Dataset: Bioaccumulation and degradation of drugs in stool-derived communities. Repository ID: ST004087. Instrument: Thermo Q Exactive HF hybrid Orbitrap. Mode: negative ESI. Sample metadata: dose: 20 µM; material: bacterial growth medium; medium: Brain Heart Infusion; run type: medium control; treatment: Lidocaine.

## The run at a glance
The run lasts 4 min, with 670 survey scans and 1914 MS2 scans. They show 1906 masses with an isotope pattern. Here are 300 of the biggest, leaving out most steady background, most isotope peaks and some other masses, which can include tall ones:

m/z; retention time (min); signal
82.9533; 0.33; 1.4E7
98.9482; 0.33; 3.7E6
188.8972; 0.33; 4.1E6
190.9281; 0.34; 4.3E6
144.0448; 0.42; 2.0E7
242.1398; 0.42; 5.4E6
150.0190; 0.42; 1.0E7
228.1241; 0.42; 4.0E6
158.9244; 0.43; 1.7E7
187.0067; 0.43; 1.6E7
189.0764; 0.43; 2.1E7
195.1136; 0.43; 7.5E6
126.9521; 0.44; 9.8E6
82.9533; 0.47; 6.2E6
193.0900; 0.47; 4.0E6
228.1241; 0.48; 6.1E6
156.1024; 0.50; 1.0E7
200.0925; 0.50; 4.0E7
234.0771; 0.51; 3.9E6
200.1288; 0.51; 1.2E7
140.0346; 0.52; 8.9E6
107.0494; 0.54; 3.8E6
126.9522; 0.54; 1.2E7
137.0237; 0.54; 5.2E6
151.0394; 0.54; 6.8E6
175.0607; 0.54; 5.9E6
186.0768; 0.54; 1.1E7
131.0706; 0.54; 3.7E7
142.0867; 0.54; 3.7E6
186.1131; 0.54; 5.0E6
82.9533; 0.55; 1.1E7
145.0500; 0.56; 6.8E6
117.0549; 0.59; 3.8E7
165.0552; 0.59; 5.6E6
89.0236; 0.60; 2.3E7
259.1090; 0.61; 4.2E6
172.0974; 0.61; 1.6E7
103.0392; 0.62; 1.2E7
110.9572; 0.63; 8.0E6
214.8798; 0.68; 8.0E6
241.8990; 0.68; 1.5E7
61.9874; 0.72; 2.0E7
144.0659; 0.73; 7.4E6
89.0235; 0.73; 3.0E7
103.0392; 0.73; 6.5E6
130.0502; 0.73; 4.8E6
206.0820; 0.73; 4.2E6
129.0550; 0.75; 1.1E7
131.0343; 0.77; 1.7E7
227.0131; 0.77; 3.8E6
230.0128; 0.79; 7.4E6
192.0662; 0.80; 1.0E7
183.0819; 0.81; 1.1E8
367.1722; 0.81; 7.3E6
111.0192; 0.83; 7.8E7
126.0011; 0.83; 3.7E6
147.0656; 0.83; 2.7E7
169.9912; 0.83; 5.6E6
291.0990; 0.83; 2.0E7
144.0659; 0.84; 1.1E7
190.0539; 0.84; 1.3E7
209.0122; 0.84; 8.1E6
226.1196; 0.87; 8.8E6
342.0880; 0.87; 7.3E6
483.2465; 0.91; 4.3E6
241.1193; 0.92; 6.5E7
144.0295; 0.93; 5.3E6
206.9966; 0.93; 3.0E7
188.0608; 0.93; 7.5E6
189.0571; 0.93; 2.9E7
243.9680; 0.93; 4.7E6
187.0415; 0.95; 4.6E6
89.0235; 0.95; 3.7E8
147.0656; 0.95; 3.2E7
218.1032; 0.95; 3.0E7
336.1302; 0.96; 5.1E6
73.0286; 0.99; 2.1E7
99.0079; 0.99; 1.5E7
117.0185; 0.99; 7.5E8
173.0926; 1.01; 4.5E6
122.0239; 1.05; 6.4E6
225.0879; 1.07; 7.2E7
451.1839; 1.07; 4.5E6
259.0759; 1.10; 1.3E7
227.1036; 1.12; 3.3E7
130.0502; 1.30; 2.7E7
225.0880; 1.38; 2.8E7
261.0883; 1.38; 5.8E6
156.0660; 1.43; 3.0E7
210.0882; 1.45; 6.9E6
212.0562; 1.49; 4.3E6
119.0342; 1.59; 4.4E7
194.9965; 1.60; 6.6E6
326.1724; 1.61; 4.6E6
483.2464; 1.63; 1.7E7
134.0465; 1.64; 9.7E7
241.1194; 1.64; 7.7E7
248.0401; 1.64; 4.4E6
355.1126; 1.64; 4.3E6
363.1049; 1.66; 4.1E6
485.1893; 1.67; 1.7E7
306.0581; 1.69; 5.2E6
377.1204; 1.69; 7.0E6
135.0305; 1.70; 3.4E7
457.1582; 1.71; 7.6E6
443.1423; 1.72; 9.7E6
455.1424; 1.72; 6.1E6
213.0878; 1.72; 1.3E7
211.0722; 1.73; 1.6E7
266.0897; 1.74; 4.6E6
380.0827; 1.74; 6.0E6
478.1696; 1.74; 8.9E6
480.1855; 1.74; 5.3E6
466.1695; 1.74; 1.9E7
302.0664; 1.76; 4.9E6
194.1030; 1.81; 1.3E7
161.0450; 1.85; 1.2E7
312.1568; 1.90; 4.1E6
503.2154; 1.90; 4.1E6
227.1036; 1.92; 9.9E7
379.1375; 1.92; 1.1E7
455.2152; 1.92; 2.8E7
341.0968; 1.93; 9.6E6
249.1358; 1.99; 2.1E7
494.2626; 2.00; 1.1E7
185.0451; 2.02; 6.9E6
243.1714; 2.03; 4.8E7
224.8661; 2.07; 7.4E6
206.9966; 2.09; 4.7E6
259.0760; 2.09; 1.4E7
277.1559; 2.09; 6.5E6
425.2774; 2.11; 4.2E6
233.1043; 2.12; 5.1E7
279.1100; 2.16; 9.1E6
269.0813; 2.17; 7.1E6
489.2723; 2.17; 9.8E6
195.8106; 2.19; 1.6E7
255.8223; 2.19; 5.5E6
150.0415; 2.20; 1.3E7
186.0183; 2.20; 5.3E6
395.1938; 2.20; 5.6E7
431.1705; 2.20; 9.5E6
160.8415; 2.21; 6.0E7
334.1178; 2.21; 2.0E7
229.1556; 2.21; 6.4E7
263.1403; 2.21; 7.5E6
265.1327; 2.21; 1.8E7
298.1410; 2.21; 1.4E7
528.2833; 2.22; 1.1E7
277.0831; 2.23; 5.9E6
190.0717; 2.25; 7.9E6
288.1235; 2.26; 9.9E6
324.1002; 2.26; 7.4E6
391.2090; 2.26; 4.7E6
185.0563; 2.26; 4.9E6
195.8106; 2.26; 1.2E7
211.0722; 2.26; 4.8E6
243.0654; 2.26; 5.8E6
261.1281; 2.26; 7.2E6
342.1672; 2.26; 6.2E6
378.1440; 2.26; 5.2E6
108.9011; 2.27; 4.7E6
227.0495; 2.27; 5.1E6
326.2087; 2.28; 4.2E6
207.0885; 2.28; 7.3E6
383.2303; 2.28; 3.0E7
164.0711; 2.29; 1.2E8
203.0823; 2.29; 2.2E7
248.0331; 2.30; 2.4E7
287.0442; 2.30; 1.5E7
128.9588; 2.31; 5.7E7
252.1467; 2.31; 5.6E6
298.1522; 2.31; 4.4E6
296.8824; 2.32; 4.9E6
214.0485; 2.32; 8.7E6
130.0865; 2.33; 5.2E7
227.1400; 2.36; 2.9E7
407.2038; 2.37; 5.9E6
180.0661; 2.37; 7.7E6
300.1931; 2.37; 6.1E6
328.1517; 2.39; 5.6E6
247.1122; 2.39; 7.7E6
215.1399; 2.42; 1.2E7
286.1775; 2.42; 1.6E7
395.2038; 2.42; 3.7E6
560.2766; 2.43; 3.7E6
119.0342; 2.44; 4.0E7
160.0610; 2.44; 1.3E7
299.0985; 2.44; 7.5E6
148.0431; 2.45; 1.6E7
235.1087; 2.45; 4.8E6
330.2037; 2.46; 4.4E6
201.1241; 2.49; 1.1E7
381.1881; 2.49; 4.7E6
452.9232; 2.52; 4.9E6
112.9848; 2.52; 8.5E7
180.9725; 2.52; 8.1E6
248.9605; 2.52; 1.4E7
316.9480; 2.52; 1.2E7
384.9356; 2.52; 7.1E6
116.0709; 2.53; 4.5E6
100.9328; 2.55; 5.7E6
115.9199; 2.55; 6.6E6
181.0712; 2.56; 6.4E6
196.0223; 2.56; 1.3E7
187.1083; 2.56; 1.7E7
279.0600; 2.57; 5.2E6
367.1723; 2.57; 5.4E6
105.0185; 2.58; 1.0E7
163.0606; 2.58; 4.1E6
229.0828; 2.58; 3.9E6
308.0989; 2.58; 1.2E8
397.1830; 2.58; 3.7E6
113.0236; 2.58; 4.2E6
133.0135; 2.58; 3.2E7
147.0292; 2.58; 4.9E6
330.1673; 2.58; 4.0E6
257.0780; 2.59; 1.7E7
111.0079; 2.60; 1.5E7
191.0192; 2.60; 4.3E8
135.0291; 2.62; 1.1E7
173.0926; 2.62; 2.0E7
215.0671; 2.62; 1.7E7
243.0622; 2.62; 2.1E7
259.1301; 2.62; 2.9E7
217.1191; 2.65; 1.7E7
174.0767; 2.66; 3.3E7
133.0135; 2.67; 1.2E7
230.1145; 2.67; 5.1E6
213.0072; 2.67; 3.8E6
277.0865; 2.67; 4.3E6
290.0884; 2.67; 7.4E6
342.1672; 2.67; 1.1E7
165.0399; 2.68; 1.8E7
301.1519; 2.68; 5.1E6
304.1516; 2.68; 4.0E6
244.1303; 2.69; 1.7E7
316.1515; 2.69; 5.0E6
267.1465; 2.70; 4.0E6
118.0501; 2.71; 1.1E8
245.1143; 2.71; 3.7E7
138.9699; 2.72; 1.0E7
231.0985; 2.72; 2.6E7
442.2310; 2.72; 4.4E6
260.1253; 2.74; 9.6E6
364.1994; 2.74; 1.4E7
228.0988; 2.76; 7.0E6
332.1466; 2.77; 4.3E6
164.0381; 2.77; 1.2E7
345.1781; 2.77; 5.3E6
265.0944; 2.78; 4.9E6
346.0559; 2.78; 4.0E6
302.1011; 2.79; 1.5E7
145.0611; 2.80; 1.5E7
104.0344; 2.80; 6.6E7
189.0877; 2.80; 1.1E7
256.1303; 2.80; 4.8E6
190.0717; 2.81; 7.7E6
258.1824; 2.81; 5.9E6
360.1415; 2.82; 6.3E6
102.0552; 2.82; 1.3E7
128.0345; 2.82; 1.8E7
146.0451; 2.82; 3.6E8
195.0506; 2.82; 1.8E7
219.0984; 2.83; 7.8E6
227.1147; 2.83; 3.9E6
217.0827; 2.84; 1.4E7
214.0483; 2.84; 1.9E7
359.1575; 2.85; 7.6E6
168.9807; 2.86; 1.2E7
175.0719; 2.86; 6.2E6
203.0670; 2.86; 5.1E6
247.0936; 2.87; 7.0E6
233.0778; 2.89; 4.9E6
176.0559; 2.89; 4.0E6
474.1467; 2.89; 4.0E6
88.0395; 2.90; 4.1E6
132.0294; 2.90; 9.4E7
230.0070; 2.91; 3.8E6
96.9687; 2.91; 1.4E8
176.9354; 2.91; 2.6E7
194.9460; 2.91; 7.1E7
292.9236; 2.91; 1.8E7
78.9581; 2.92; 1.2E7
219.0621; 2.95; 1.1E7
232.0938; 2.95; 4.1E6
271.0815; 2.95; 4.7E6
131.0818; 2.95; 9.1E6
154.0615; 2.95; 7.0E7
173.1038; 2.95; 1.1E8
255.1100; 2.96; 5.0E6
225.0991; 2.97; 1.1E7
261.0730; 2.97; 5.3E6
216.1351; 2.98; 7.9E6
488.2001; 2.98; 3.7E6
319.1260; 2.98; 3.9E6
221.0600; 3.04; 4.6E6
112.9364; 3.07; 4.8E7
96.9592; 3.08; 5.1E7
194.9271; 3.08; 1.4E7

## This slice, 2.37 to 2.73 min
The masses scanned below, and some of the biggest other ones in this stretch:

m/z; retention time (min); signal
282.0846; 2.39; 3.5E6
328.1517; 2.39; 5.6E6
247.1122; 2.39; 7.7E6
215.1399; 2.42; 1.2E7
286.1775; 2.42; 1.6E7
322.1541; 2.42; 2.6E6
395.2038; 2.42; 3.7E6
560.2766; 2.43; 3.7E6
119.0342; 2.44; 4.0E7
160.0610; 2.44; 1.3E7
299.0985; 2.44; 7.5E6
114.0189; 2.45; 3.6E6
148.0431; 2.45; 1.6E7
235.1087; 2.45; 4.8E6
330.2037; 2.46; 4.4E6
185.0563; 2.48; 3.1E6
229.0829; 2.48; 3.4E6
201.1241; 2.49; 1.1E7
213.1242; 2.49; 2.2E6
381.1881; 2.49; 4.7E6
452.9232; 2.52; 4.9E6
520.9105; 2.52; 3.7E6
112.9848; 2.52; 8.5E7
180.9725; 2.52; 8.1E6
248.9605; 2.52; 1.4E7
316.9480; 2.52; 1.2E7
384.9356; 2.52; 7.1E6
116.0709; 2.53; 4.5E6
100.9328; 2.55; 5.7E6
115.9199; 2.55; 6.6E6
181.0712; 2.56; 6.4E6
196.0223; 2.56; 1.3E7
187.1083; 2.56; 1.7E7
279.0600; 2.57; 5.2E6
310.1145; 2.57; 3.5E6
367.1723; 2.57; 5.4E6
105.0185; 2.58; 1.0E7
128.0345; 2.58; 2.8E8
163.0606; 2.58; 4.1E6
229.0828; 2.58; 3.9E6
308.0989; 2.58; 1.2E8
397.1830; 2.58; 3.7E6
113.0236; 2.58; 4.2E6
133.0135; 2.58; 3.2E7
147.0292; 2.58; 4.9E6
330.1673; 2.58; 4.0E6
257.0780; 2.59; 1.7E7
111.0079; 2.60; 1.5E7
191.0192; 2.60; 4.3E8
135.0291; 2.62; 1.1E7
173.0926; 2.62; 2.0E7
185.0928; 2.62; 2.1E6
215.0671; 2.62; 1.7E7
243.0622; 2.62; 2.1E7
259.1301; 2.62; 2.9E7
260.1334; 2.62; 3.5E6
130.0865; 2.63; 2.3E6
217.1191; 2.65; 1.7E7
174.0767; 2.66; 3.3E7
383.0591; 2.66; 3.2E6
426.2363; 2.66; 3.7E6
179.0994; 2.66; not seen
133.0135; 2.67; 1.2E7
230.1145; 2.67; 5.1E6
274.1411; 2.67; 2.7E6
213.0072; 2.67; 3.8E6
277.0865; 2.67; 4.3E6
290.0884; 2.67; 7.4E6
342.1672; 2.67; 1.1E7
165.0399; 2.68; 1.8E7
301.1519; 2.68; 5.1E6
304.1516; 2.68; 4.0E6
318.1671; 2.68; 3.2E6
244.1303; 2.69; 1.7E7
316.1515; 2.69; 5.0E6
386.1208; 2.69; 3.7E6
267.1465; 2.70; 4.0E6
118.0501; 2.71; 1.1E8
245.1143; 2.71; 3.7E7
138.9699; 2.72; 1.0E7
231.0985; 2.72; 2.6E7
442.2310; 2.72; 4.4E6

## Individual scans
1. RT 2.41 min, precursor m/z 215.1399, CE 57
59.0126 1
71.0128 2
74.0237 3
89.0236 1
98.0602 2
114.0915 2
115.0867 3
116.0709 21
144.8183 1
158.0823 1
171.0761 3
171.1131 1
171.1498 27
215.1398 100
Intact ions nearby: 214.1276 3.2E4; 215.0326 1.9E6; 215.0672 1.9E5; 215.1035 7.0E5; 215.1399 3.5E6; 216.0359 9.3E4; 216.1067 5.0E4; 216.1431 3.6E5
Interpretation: Composition C10H19N2O3-; not identified further. Likely class: Carboxylic acids and derivatives.
Peaks:
  59.0126: C2H3O2-
  71.0128: C3H3O2-
  74.0237: C2H4NO2-
  89.0236: C3H5O3-
  98.0602: C5H8NO-
  114.0915: C6H12NO-
  115.0867: C5H11N2O-
  116.0709: C5H10NO2-
  158.0823: C7H12NO3-
  171.0761: C7H11N2O3-
  171.1131: C8H15N2O2-
  171.1498: C9H19N2O-
  215.1398: precursor

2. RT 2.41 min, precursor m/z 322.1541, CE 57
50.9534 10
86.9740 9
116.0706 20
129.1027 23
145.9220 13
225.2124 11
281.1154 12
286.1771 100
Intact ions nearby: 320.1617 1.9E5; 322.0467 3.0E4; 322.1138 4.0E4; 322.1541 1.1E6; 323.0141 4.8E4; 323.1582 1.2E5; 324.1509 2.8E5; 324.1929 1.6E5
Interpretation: Likely formula C13H25N3O4 ([M+Cl]-, ion C13H25ClN3O4-).
Peaks:
  86.9740: C2ClN2-
  116.0706: C5H10NO2-
  129.1027: C6H13N2O-
  286.1771: C13H24N3O4-
Structure candidates for C13H25N3O4 [M+Cl]-, most likely first:
  Ile-Gly-Val, CCC(C)C(N)C(=O)NCC(=O)NC(C(=O)O)C(C)C, p=0.11
  Leu-Gly-Val, CC(C)CC(N)C(=O)NCC(=O)NC(C(=O)O)C(C)C, p=0.10
  not listed, p=0.79

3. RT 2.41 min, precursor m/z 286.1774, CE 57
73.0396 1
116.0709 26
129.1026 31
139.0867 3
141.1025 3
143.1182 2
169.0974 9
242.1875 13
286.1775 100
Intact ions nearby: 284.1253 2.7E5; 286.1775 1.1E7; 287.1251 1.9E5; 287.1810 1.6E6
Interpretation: Elutes with scan 2, and together they fit one molecule, C13H25N3O4, as [M+Cl]- there and [M-H]- here. That would make the ion C13H24N3O4-.
Peaks:
  116.0709: C5H10NO2-
  129.1026: C6H13N2O-
  139.0867: C7H11N2O-
  141.1025: C7H13N2O-
  143.1182: C7H15N2O-
  169.0974: C8H13N2O2-
  242.1875: C12H24N3O2-
  286.1775: precursor

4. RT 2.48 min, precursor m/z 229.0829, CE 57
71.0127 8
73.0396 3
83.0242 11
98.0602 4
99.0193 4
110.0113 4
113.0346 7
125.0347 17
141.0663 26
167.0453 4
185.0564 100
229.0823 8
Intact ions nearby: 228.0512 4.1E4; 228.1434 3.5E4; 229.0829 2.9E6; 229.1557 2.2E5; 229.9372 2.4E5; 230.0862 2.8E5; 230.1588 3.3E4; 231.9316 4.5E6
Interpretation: Likely formula C9H14N2O5 ([M-H]-, ion C9H13N2O5-).
Peaks:
  71.0127: C3H3O2-
  83.0242: C3H3N2O-
  98.0602: C5H8NO-
  99.0193: C3H3N2O2-
  113.0346: C4H5N2O2-
  125.0347: C5H5N2O2-
  141.0663: C6H9N2O2-
  185.0564: C7H9N2O4-
  229.0823: precursor
Structure candidates for C9H14N2O5 [M-H]-, most likely first:
  CC(O)C1NC(=O)C(CCC(=O)O)NC1=O (in silico), p=0.22
  not listed, p=0.78

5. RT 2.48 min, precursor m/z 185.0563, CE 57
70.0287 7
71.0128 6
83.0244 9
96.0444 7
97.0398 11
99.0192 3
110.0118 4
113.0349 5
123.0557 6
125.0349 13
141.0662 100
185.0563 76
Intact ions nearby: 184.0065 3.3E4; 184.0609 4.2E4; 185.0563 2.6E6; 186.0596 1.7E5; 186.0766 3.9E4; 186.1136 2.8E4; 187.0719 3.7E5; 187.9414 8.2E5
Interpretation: Comes out with scan 4, whose fragments include this mass, so it may be a piece broken off in the ion source. From this scan alone: Composition C7H9N2O4-; not identified further.
Peaks:
  70.0287: C3H4NO-
  71.0128: C3H3O2-
  83.0244: C3H3N2O-
  96.0444: C5H6NO-
  97.0398: C4H5N2O-
  113.0349: C4H5N2O2-
  123.0557: C6H7N2O-
  125.0349: C5H5N2O2-
  141.0662: C6H9N2O2-
  185.0563: precursor

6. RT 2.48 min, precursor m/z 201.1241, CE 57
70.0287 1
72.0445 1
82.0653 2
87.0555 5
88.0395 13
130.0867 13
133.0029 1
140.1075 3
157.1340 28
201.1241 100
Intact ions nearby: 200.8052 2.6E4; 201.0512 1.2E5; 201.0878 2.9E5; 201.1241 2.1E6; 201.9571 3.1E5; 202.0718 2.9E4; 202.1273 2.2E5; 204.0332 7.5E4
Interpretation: [M-H]- of Ala-Leu (C9H18N2O3); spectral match. CC(C)CC(NC(=O)C(C)N)C(=O)O Could also be Ala-Ile (CCC(C)C(NC(=O)C(C)N)C(=O)O).
Peaks:
  70.0287: C3H4NO-
  87.0555: C3H7N2O-
  130.0867: C6H12NO2-
  140.1075: C8H14NO-
  157.1340: C8H17N2O-
  201.1241: precursor

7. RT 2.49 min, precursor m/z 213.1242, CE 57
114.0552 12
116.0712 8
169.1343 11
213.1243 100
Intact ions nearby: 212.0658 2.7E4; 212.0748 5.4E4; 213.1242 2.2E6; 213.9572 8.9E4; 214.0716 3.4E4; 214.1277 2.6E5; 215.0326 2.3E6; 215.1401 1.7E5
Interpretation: Likely formula C10H18N2O3 ([M-H]-, ion C10H17N2O3-).
Peaks:
  114.0552: C5H8NO2-
  116.0712: C5H10NO2-
  169.1343: C9H17N2O-
  213.1243: precursor
Structure candidates for C10H18N2O3 [M-H]-, most likely first:
  Valylproline, CC(C)C(N)C(=O)N1CCCC1C(=O)O, p=0.13
  H-Pro-Val-OH, CC(C)C(NC(=O)C1CCCN1)C(=O)O, p=0.09
  not listed, p=0.78

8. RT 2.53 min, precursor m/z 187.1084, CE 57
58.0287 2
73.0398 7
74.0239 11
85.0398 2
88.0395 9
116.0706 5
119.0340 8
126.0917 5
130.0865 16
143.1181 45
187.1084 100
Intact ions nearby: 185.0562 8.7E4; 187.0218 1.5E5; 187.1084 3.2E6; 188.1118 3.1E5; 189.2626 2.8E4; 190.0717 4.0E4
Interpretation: Likely formula C8H16N2O3 ([M-H]-, ion C8H15N2O3-).
Peaks:
  58.0287: C2H4NO-
  73.0398: C2H5N2O-
  74.0239: C2H4NO2-
  85.0398: C3H5N2O-
  88.0395: C3H6NO2-
  116.0706: C5H10NO2-
  126.0917: C7H12NO-
  130.0865: C6H12NO2-
  143.1181: C7H15N2O-
  187.1084: precursor
Structure candidates for C8H16N2O3 [M-H]-, most likely first:
  Gly-Leu, CC(C)CC(NC(=O)CN)C(=O)O, p=0.45
  Ala-Val, CC(N)C(=O)NC(C(=O)O)C(C)C, p=0.09
  Gly-Ile, CCC(C)C(NC(=O)CN)C(=O)O, p=0.06
  not listed, p=0.40

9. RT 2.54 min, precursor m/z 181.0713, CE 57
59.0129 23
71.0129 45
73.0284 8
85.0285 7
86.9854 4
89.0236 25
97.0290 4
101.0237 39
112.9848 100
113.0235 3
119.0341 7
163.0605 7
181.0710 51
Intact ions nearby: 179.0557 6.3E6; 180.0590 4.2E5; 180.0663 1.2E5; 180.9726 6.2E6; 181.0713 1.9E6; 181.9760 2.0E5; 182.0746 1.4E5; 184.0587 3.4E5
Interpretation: Likely Mannitol, OCC(O)C(O)C(O)C(O)CO or a close isomer (C6H14O6, [M-H]-). The spectrum may be mixed.
Peaks:
  59.0129: C2H3O2-
  71.0129: C3H3O2-
  73.0284: C3H5O2-
  85.0285: C4H5O2-
  89.0236: C3H5O3-
  101.0237: C4H5O3-
  119.0341: C4H7O4-
  163.0605: C6H11O5-
  181.0710: precursor

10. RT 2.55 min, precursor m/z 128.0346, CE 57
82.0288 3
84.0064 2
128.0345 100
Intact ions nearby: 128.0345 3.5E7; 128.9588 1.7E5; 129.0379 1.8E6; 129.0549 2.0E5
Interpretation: Composition C5H6NO3-; not identified further. May be an in-source fragment.
Peaks:
  82.0288: C4H4NO-
  128.0345: precursor

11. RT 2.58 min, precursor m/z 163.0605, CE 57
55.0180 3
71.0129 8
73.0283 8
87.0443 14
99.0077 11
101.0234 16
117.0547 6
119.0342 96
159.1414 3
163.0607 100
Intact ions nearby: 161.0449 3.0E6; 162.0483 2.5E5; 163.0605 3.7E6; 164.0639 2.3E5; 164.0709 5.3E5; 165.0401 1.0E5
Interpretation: Appears at about the same time as scan 9, and the two masses fit one molecule, C6H14O6, as [M-H]- there and [M-H-H2O]- here. So this ion is probably C6H11O5-.
Peaks:
  71.0129: C3H3O2-
  73.0283: C3H5O2-
  87.0443: C4H7O2-
  99.0077: C4H3O3-
  101.0234: C4H5O3-
  117.0547: C5H9O3-
  119.0342: C4H7O4-
  163.0607: precursor

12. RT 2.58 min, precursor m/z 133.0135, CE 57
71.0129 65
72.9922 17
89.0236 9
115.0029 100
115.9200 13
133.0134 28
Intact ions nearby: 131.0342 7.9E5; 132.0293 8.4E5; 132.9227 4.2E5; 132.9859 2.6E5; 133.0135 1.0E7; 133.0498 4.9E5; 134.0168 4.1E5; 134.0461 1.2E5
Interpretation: Malic acid, C4H6O5, [M-H]-, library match (level 2). SMILES OC(CC(=O)O)C(=O)O.
Peaks:
  71.0129: C3H3O2-
  72.9922: C2HO3-
  89.0236: C3H5O3-
  115.0029: C4H3O4-
  133.0134: precursor

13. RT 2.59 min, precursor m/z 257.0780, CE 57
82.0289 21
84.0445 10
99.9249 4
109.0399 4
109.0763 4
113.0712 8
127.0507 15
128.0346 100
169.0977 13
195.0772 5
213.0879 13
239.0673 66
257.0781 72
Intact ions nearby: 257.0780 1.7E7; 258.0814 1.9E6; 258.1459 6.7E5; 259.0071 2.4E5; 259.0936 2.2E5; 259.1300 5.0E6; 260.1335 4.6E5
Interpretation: Composition C10H13N2O6-; not identified further. Likely class: Carboxylic acids and derivatives.
Peaks:
  82.0289: C4H4NO-
  84.0445: C4H6NO-
  113.0712: C5H9N2O-
  127.0507: C5H7N2O2-
  128.0346: C5H6NO3-
  169.0977: C8H13N2O2-
  195.0772: C9H11N2O3-
  213.0879: C9H13N2O4-
  239.0673: C10H11N2O5-
  257.0781: precursor

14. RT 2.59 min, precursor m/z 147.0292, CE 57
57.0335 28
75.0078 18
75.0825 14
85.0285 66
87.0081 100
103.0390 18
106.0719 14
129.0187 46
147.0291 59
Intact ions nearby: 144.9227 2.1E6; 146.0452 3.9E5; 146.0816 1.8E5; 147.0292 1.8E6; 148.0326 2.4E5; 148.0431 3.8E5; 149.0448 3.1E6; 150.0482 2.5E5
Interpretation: Composition C5H7O5-; not identified further.
Peaks:
  57.0335: C3H5O-
  75.0078: C2H3O3-
  85.0285: C4H5O2-
  87.0081: C3H3O3-
  103.0390: C4H7O3-
  129.0187: C5H5O4-
  147.0291: precursor

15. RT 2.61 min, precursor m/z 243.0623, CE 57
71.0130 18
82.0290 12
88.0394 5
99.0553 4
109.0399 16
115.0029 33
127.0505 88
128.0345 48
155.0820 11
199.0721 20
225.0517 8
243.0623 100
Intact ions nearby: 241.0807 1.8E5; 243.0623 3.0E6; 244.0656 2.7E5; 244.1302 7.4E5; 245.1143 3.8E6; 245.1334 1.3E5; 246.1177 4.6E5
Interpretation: Composition C9H11N2O6-; not identified further. Likely class: Peptidomimetics.
Peaks:
  71.0130: C3H3O2-
  82.0290: C4H4NO-
  88.0394: C3H6NO2-
  99.0553: C4H7N2O-
  109.0399: C5H5N2O-
  115.0029: C4H3O4-
  127.0505: C5H7N2O2-
  128.0345: C5H6NO3-
  155.0820: C7H11N2O2-
  199.0721: C8H11N2O4-
  225.0517: C9H9N2O5-
  243.0623: precursor

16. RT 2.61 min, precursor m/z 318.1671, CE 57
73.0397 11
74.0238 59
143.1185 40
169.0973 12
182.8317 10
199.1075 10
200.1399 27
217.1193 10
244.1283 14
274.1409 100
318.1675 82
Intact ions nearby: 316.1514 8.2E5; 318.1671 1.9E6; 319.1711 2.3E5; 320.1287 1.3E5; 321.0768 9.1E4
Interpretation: Composition C13H24N3O6-; not identified further.
Peaks:
  73.0397: C2H5N2O-
  74.0238: C2H4NO2-
  143.1185: C7H15N2O-
  169.0973: C8H13N2O2-
  199.1075: C9H15N2O3-
  200.1399: C9H18N3O2-
  217.1193: C9H17N2O4-
  244.1283: C10H18N3O4-
  318.1675: precursor

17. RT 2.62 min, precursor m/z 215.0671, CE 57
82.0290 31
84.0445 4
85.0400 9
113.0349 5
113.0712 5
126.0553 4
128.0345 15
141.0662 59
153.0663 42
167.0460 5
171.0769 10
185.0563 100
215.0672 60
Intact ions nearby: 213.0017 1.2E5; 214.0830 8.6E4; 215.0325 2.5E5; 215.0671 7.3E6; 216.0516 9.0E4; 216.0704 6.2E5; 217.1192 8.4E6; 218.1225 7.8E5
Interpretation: Likely O=C1CCC(C(=O)NC(CO)C(=O)O)N1 or a close isomer (C8H12N2O5, [M-H]-).
Peaks:
  82.0290: C4H4NO-
  85.0400: C3H5N2O-
  113.0349: C4H5N2O2-
  113.0712: C5H9N2O-
  128.0345: C5H6NO3-
  141.0662: C6H9N2O2-
  153.0663: C7H9N2O2-
  167.0460: C7H7N2O3-
  171.0769: C7H11N2O3-
  185.0563: C7H9N2O4-
  215.0672: precursor

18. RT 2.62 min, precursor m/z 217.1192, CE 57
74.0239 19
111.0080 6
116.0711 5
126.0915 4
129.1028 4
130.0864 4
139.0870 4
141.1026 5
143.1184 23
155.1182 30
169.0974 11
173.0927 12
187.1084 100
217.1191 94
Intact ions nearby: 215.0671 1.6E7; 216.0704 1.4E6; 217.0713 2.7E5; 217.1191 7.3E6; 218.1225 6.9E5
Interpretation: Likely formula C9H18N2O4 ([M-H]-, ion C9H17N2O4-). Likely class: Carboxylic acids and derivatives.
Peaks:
  74.0239: C2H4NO2-
  111.0080: C5H3O3-
  116.0711: C5H10NO2-
  129.1028: C6H13N2O-
  139.0870: C7H11N2O-
  141.1026: C7H13N2O-
  143.1184: C7H15N2O-
  155.1182: C8H15N2O-
  169.0974: C8H13N2O2-
  173.0927: C7H13N2O3-
  187.1084: C8H15N2O3-
  217.1191: precursor
Structure candidates for C9H18N2O4 [M-H]-, most likely first:
  Leu-Ser, CC(C)CC(N)C(=O)NC(CO)C(=O)O, p=0.16
  isoleucylserine, CCC(C)C(N)C(=O)NC(CO)C(=O)O, p=0.11
  not listed, p=0.73

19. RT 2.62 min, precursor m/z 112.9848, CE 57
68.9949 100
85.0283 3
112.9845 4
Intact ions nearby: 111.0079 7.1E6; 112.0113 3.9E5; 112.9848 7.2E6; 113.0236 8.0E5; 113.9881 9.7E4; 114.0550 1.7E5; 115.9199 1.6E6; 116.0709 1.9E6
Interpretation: Likely Trifluoroacetic acid, O=C(O)C(F)(F)F (C2HF3O2, [M-H]-).
Peaks:
  68.9949: CF3-
  112.9845: precursor
Structure candidates for C2HF3O2 [M-H]-, most likely first:
  Trifluoroacetic acid, O=C(O)C(F)(F)F, p=0.82
  not listed, p=0.18

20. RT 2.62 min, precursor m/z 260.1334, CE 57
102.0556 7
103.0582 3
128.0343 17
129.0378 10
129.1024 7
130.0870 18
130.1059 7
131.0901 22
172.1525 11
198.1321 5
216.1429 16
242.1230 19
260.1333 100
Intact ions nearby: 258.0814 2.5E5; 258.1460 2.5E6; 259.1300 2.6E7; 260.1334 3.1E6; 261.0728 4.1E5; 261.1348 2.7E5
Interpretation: Composition C11H19N2O5-; not identified further. The selected precursor is its M+1 isotope peak.

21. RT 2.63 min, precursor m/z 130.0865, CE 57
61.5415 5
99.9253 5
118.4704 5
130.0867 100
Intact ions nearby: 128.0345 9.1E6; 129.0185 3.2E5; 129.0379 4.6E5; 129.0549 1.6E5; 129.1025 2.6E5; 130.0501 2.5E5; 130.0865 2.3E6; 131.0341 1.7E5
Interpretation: Best ion formula, uncertain: C6H12NO2-. This scan alone may not settle the call.

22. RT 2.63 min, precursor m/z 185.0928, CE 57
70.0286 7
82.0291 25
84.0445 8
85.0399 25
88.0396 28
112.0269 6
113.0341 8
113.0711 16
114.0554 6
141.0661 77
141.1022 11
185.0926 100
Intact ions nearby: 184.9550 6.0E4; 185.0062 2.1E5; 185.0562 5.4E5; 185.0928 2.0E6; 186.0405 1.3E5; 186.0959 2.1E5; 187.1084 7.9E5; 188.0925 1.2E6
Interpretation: Likely formula C8H14N2O3 ([M-H]-, ion C8H13N2O3-).
Peaks:
  70.0286: C3H4NO-
  82.0291: C4H4NO-
  84.0445: C4H6NO-
  85.0399: C3H5N2O-
  88.0396: C3H6NO2-
  113.0341: C4H5N2O2-
  113.0711: C5H9N2O-
  114.0554: C5H8NO2-
  141.0661: C6H9N2O2-
  141.1022: C7H13N2O-
  185.0926: precursor
Structure candidates for C8H14N2O3 [M-H]-, most likely first:
  H-pro-ala-oh, CC(NC(=O)C1CCCN1)C(=O)O, p=0.40
  not listed, p=0.60

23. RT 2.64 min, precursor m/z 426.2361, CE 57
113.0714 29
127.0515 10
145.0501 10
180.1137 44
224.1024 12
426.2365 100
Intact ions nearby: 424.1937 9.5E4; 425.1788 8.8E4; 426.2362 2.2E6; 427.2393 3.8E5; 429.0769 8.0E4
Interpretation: No confident formula. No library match.

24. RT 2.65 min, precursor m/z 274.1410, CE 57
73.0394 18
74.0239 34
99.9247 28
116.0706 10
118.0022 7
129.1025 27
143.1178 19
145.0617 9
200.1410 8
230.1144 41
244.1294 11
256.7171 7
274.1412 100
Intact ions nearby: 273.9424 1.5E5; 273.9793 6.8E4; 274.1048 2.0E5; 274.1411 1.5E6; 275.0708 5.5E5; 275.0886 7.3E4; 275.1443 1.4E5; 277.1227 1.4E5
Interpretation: Likely formula C11H21N3O5 ([M-H]-, ion C11H20N3O5-).
Peaks:
  73.0394: C2H5N2O-
  74.0239: C2H4NO2-
  116.0706: C5H10NO2-
  129.1025: C6H13N2O-
  143.1178: C7H15N2O-
  145.0617: C5H9N2O3-
  244.1294: C10H18N3O4-
  274.1412: precursor

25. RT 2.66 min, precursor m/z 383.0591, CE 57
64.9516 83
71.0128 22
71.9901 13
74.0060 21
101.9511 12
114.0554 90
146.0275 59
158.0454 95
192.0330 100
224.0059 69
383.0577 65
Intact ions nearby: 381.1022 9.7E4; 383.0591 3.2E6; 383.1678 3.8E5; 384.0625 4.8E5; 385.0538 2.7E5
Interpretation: Best ion formula, uncertain: C12H19N2O8S2-.
Peaks:
  64.9516: HS2-
  71.0128: C3H3O2-
  71.9901: C2H2NS-
  74.0060: C2H4NS-
  114.0554: C5H8NO2-
  146.0275: C5H8NO2S-
  158.0454: C6H8NO4-
  192.0330: C6H10NO4S-
  224.0059: C6H10NO4S2-
  383.0577: precursor

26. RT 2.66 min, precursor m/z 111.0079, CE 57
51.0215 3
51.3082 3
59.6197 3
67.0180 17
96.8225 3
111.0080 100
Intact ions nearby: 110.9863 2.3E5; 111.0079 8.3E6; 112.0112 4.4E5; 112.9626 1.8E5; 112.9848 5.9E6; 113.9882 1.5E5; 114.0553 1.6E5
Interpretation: Likely formula C5H4O3 ([M-H]-, ion C5H3O3-). This scan alone may not settle the call.
Peaks:
  67.0180: C4H3O-
  111.0080: precursor
Structure candidates for C5H4O3 [M-H]-, most likely first:
  Citraconic anhydride, CC1=CC(=O)OC1=O, p=0.08
  2-Furoic acid, O=C(O)c1ccco1, p=0.05
  4-hydroxy-5-methylidenefuran-2-one, C=C1OC(=O)C=C1O, p=0.04
  3-Furoic acid, O=C(O)c1ccoc1, p=0.03
  not listed, p=0.80

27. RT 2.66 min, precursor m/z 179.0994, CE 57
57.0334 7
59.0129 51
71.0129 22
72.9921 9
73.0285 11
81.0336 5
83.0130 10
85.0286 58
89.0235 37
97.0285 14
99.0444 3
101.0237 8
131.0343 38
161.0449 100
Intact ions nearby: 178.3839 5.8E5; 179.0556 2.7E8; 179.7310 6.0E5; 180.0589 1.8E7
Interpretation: No confident formula. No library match. The spectrum may be mixed.

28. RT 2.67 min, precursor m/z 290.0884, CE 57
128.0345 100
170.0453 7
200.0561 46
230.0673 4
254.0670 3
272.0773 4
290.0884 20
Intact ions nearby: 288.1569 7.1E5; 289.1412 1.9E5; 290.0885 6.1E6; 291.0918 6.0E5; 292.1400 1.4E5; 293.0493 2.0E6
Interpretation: Likely formula C11H17NO8 ([M-H]-, ion C11H16NO8-). Likely class: Carboxylic acids and derivatives.
Peaks:
  128.0345: C5H6NO3-
  170.0453: C7H8NO4-
  200.0561: C8H10NO5-
  272.0773: C11H14NO7-
  290.0884: precursor

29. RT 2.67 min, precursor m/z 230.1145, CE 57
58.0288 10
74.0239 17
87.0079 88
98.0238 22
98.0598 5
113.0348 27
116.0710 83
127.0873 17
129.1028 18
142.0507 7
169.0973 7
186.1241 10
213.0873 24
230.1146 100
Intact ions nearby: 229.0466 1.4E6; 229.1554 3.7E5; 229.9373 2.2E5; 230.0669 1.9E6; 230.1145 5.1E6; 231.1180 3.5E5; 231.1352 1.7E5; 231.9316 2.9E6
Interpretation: Composition C9H16N3O4-; not identified further.
Peaks:
  58.0288: C2H4NO-
  74.0239: C2H4NO2-
  87.0079: C3H3O3-
  98.0238: C4H4NO2-
  98.0598: C5H8NO-
  113.0348: C4H5N2O2-
  116.0710: C5H10NO2-
  127.0873: C6H11N2O-
  129.1028: C6H13N2O-
  142.0507: C6H8NO3-
  169.0973: C8H13N2O2-
  186.1241: C8H16N3O2-
  213.0873: C9H13N2O4-
  230.1146: precursor

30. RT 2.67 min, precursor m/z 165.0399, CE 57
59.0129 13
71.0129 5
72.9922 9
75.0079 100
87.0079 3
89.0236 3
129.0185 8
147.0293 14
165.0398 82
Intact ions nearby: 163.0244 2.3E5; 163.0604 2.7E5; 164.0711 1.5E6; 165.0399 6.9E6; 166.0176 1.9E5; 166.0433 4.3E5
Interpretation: Composition C5H9O6-; not identified further.
Peaks:
  59.0129: C2H3O2-
  71.0129: C3H3O2-
  72.9922: C2HO3-
  75.0079: C2H3O3-
  129.0185: C5H5O4-
  147.0293: C5H7O5-
  165.0398: precursor

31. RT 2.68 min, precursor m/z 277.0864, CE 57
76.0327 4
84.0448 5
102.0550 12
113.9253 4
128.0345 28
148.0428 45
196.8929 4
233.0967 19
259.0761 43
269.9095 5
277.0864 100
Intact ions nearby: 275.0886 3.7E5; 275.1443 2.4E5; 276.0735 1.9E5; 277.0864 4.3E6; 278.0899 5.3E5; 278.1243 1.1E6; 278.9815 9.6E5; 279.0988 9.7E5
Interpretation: Composition C10H17N2O5S-; not identified further.
Peaks:
  84.0448: C4H6NO-
  102.0550: C4H8NO2-
  128.0345: C5H6NO3-
  148.0428: C5H10NO2S-
  233.0967: C9H17N2O3S-
  259.0761: C10H15N2O4S-
  277.0864: precursor

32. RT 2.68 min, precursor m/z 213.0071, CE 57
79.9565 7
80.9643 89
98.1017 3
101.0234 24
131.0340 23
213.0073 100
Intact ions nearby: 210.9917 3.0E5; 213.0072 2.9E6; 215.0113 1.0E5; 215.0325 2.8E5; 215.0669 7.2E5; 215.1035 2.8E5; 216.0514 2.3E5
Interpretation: Composition C5H9O7S-; not identified further.
Peaks:
  80.9643: HO3S-
  101.0234: C4H5O3-
  131.0340: C5H7O4-
  213.0073: precursor

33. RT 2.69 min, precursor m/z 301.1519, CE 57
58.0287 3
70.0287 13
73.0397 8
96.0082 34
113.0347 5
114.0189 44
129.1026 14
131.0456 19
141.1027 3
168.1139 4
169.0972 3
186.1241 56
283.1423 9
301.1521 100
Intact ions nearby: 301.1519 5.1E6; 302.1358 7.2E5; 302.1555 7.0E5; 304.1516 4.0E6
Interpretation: Composition C12H21N4O5-; not identified further.
Peaks:
  58.0287: C2H4NO-
  70.0287: C3H4NO-
  73.0397: C2H5N2O-
  96.0082: C4H2NO2-
  113.0347: C4H5N2O2-
  114.0189: C4H4NO3-
  129.1026: C6H13N2O-
  131.0456: C4H7N2O3-
  141.1027: C7H13N2O-
  168.1139: C8H14N3O-
  169.0972: C8H13N2O2-
  186.1241: C8H16N3O2-
  301.1521: precursor

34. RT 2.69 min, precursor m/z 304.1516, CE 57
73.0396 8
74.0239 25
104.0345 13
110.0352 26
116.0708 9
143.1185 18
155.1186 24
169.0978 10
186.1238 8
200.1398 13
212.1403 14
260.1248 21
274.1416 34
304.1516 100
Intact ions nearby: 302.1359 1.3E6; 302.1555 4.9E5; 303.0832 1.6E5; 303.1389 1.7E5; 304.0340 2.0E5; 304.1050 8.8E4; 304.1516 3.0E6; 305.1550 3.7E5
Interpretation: Best ion formula, uncertain: C12H22N3O6-.
Peaks:
  73.0396: C2H5N2O-
  74.0239: C2H4NO2-
  104.0345: C3H6NO3-
  110.0352: C4H4N3O-
  116.0708: C5H10NO2-
  143.1185: C7H15N2O-
  155.1186: C8H15N2O-
  169.0978: C8H13N2O2-
  186.1238: C8H16N3O2-
  200.1398: C9H18N3O2-
  212.1403: C10H18N3O2-
  304.1516: precursor

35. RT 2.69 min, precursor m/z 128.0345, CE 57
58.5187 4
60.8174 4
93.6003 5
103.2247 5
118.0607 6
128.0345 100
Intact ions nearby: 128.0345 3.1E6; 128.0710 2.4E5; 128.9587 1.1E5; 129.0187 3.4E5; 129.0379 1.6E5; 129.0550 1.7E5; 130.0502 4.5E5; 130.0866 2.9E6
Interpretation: Best ion formula, uncertain: C5H6NO3-. Another ion of the same compound would help confirm this.

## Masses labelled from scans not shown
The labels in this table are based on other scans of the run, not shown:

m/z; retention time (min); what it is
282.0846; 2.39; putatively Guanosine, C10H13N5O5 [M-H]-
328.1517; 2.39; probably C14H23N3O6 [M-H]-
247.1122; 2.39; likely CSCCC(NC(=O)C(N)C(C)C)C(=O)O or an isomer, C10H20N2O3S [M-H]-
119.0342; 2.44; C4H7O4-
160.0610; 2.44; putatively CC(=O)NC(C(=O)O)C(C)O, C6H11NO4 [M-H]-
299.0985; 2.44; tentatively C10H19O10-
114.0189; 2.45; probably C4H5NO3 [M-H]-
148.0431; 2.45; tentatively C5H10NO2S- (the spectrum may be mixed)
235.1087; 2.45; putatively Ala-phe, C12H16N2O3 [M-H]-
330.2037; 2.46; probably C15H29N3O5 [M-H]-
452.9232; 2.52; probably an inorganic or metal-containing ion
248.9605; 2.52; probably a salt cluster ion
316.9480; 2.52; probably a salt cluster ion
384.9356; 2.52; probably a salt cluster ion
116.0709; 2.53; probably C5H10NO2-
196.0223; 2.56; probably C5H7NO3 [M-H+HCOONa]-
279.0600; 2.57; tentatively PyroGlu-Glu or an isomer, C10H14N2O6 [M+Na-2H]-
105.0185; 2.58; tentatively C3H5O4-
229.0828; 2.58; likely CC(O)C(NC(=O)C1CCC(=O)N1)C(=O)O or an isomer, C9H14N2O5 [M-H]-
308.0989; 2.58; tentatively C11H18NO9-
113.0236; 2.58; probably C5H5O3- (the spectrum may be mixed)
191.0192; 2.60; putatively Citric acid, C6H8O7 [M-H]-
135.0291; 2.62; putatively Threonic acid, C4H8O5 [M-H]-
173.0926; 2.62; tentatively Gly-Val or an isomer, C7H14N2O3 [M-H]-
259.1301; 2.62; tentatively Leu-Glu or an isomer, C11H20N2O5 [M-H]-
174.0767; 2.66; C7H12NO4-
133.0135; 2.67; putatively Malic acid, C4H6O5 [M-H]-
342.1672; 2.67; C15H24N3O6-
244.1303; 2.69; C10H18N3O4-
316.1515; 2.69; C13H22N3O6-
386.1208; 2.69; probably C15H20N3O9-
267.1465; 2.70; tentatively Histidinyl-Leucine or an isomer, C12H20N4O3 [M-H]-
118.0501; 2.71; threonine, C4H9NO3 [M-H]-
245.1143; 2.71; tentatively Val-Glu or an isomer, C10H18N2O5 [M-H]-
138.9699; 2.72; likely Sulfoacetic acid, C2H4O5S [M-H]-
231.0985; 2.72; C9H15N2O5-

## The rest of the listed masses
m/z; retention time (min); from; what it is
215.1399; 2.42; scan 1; C10H19N2O3-
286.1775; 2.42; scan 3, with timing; probably [M-H]- of the molecule that gives 322.1541 (C13H25N3O4)
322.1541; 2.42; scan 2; probably C13H25N3O4 [M+Cl]-
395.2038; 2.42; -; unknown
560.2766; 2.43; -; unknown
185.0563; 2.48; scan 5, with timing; C7H9N2O4-, probably an in-source fragment of the molecule that gives 229.0829 (C9H14N2O5)
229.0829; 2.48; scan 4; probably C9H14N2O5 [M-H]-
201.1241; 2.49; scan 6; putatively Ala-Leu or an isomer, C9H18N2O3 [M-H]-
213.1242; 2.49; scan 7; probably C10H18N2O3 [M-H]-
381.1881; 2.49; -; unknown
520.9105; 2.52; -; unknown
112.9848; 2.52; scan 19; likely Trifluoroacetic acid, C2HF3O2 [M-H]-, usually a lab contaminant
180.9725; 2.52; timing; probably [M-H+HCOONa]- of the molecule that gives 112.9848 (likely Trifluoroacetic acid), usually a lab contaminant
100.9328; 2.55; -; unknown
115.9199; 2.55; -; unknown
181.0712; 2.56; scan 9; likely Mannitol or an isomer, C6H14O6 [M-H]- (the spectrum may be mixed)
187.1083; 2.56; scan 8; probably C8H16N2O3 [M-H]-
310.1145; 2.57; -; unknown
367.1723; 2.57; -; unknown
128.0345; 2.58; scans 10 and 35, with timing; probably [M-H]- of the molecule that gives 196.0223 (C5H7NO3)
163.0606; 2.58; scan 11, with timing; probably [M-H-H2O]- of the molecule that gives 181.0712 (likely Mannitol or an isomer)
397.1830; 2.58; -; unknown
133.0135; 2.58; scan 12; putatively Malic acid, C4H6O5 [M-H]-
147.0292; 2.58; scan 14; C5H7O5-
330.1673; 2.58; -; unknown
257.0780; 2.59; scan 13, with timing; probably [M-H]- of the molecule that gives 279.0600 (tentatively PyroGlu-Glu or an isomer)
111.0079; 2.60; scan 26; probably C5H4O3 [M-H]-
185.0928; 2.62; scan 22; probably C8H14N2O3 [M-H]-
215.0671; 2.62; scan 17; likely O=C1CCC(C(=O)NC(CO)C(=O)O)N1 or an isomer, C8H12N2O5 [M-H]-
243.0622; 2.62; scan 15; C9H11N2O6-
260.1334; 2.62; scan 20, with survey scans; probably an isotope peak of 259.1301
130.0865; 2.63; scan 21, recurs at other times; tentatively C6H12NO2- (perhaps background, or a peak's tail)
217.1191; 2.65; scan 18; probably C9H18N2O4 [M-H]-
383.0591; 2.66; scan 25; tentatively C12H19N2O8S2-
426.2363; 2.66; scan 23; unknown
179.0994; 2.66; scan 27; unknown
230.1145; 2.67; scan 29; C9H16N3O4-
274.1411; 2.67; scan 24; probably C11H21N3O5 [M-H]-
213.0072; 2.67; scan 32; C5H9O7S-
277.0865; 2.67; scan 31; C10H17N2O5S-
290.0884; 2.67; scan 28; probably C11H17NO8 [M-H]-
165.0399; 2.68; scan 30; C5H9O6-
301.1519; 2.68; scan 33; C12H21N4O5-
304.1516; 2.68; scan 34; tentatively C12H22N3O6-
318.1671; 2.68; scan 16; C13H24N3O6-
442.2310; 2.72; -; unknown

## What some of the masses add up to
- At 2.42 min, 2 masses probably come from one molecule, C13H25N3O4: 322.1541 [M+Cl]- and 286.1775 [M-H]-.
- At 2.48 min, 2 masses probably come from one molecule, C9H14N2O5: 229.0829 [M-H]- and 185.0563 fragment.
- At 2.52 min, 2 masses probably come from one molecule, likely Trifluoroacetic acid (C2HF3O2), usually a lab contaminant: 112.9848 [M-H]- and 180.9725 [M-H+HCOONa]-.
- At 2.56 min, 2 masses probably come from one molecule, likely Mannitol or an isomer (C6H14O6): 181.0712 [M-H]- and 163.0606 [M-H-H2O]-.
- At 2.56 min, 2 masses probably come from one molecule, C5H7NO3: 196.0223 [M-H+HCOONa]- and 128.0345 [M-H]-.
- At 2.57 min, 2 masses probably come from one molecule, tentatively PyroGlu-Glu or an isomer (C10H14N2O6): 279.0600 [M+Na-2H]- and 257.0780 [M-H]-.